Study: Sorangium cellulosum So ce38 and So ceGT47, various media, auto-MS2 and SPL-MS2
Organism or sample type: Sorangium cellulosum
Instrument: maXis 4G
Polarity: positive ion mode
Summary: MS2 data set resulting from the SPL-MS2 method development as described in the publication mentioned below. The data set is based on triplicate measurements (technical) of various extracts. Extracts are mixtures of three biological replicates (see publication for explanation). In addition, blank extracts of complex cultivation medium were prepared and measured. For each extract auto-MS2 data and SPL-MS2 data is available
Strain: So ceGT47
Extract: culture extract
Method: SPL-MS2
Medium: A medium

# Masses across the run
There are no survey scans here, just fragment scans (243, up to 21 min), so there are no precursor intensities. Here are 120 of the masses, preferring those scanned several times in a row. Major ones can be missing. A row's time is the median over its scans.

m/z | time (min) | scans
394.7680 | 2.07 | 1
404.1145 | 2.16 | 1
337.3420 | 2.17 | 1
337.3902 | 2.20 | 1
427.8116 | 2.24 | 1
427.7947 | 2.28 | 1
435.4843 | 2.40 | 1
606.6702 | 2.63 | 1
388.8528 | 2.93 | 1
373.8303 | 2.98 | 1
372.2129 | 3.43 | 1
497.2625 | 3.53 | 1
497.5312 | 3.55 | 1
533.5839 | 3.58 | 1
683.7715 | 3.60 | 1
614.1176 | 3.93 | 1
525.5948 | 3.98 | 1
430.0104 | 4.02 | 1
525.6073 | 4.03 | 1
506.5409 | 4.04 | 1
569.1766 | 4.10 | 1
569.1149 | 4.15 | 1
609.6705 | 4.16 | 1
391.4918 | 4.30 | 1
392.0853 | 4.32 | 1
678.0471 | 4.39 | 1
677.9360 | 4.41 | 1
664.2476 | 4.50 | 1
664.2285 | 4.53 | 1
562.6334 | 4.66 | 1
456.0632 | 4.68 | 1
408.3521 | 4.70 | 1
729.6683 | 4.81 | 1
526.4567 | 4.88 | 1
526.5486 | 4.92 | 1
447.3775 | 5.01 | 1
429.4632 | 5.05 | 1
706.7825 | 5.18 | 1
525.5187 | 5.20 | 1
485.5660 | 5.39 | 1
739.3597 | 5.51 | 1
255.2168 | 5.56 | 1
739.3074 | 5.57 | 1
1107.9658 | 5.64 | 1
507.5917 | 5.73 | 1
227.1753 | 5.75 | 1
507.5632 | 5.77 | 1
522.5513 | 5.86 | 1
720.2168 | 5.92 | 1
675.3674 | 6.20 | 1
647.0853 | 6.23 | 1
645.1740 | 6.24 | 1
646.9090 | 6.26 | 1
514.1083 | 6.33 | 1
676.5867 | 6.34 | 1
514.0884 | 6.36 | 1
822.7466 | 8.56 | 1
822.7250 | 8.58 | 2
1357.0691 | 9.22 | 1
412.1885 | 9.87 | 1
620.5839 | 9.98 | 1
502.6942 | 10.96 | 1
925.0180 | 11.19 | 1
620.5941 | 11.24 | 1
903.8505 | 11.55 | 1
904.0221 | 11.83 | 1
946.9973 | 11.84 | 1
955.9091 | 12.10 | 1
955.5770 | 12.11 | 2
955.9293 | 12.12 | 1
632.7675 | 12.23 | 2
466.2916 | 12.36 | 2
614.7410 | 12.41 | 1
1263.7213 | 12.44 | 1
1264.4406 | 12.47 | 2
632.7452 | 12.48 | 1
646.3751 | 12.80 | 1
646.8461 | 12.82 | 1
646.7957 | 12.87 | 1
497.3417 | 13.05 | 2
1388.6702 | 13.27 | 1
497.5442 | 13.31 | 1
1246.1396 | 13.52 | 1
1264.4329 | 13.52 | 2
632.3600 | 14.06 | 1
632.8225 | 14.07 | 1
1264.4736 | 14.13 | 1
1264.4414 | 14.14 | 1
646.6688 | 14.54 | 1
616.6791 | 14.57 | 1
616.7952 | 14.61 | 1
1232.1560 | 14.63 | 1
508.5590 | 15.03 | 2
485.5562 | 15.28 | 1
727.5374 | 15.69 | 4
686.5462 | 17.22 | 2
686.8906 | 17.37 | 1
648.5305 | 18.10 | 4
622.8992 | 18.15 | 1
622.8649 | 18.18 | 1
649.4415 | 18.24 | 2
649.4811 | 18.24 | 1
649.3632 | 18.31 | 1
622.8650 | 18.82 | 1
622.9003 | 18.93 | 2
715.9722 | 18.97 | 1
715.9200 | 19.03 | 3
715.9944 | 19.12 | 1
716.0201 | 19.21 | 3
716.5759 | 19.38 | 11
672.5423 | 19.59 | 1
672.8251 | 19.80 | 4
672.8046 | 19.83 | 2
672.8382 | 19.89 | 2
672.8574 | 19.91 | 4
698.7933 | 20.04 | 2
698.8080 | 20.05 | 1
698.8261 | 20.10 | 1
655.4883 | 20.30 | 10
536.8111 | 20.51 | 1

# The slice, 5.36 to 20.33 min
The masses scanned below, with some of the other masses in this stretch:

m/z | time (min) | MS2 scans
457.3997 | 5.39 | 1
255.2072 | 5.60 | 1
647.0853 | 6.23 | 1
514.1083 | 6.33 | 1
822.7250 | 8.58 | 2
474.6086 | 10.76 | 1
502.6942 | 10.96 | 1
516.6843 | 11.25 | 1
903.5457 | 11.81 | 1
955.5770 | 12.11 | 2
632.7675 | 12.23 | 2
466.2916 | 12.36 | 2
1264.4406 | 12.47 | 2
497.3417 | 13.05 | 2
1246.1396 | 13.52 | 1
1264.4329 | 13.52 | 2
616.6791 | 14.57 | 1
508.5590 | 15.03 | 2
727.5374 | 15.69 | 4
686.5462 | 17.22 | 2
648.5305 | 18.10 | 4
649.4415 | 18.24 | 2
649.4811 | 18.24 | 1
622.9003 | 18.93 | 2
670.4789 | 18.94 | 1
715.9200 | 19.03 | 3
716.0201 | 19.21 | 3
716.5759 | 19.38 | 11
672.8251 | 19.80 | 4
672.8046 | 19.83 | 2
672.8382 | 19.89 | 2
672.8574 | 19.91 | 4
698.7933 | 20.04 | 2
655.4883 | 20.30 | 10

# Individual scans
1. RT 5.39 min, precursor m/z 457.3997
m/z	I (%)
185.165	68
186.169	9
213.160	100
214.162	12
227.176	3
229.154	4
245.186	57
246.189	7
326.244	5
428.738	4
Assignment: Formula candidates: C26H53N2O4+ 0.27.

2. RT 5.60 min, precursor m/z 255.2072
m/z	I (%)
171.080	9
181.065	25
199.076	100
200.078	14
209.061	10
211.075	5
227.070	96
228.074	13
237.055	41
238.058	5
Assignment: Ion formula probably C14H27N2O2+. This spectrum alone may not be enough to confirm it.

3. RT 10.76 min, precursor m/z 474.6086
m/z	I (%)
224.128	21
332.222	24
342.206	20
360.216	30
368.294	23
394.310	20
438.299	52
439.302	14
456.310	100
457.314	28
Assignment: Unknown.

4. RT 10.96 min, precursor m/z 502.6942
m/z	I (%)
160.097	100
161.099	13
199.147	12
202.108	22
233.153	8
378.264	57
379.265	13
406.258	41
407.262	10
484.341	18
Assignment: Unknown.

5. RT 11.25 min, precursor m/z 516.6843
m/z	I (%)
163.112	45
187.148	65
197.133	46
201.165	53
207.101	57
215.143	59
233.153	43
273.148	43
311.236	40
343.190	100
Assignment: No annotation.

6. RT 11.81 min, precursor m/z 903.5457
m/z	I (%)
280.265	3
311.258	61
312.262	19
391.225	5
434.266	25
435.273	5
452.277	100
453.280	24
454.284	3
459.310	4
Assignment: Ion formula probably C42H85N2O14P2+. (p = 0.82). Class: Glycerophospholipids.
Peak formulas, by exact mass:
311.258 = C19H35O3+

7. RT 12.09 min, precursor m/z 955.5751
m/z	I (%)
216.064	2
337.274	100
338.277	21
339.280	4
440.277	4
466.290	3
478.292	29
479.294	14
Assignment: Ion formula probably C46H89N2O14P2+. (p = 0.82). Class: Glycerophospholipids.
Peak formulas, by exact mass:
337.274 = C21H37O3+

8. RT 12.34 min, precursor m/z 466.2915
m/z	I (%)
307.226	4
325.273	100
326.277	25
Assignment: The ion is C22H45NO7P+. (p = 0.91). Class: Glycerophospholipids.
Peak formulas, by exact mass:
325.273 = C20H37O3+
307.226 = C19H31O3+

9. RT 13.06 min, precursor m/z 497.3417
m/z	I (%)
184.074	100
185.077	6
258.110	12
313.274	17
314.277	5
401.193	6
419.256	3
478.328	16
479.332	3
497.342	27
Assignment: No confident match or formula.

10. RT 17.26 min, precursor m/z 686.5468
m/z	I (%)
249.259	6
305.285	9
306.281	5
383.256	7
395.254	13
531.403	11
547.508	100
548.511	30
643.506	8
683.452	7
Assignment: Reads as inorganic or metal-containing ion. A better scan would help confirm this. (p = 0.78)

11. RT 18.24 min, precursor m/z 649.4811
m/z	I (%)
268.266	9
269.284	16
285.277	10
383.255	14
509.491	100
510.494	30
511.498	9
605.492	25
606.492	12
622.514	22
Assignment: Neutral losses: CO2 to 605.492. Formula candidates: C35H70O8P+ 0.18.

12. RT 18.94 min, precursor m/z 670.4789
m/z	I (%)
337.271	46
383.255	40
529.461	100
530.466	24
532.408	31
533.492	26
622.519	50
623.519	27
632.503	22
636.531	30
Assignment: Ion formula probably C37H69NO7P+. A better scan would help confirm this.

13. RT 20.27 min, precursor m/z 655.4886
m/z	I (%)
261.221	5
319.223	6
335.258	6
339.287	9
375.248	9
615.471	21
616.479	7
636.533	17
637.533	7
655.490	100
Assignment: Ion formula probably C39H68NaO6+. A better scan would help confirm this.

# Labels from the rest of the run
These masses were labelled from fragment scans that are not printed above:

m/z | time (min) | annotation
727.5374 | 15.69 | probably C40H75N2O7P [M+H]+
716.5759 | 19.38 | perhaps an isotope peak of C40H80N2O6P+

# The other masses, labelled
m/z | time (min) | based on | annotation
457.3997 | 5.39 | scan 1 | not assigned
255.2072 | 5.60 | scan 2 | tentatively C14H27N2O2+
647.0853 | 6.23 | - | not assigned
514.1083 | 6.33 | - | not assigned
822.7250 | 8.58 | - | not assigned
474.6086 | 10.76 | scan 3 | not assigned
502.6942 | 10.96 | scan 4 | not assigned
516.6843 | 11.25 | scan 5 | not assigned
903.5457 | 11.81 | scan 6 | tentatively C42H85N2O14P2+
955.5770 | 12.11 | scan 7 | tentatively C46H89N2O14P2+
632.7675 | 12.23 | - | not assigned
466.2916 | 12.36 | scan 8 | C22H45NO7P+
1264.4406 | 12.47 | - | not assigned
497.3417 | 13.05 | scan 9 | not assigned
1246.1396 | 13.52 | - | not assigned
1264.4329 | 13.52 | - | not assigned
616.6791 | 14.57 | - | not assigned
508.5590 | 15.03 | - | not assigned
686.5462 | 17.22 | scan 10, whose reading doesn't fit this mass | not assigned
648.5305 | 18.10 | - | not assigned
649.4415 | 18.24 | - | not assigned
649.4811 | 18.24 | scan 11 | not assigned
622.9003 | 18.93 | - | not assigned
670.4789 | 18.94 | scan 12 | tentatively C37H69NO7P+
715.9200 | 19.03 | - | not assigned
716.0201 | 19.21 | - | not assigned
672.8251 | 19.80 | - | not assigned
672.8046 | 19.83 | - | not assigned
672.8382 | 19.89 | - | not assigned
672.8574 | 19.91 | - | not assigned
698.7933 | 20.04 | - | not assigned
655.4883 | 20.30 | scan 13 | tentatively C39H68NaO6+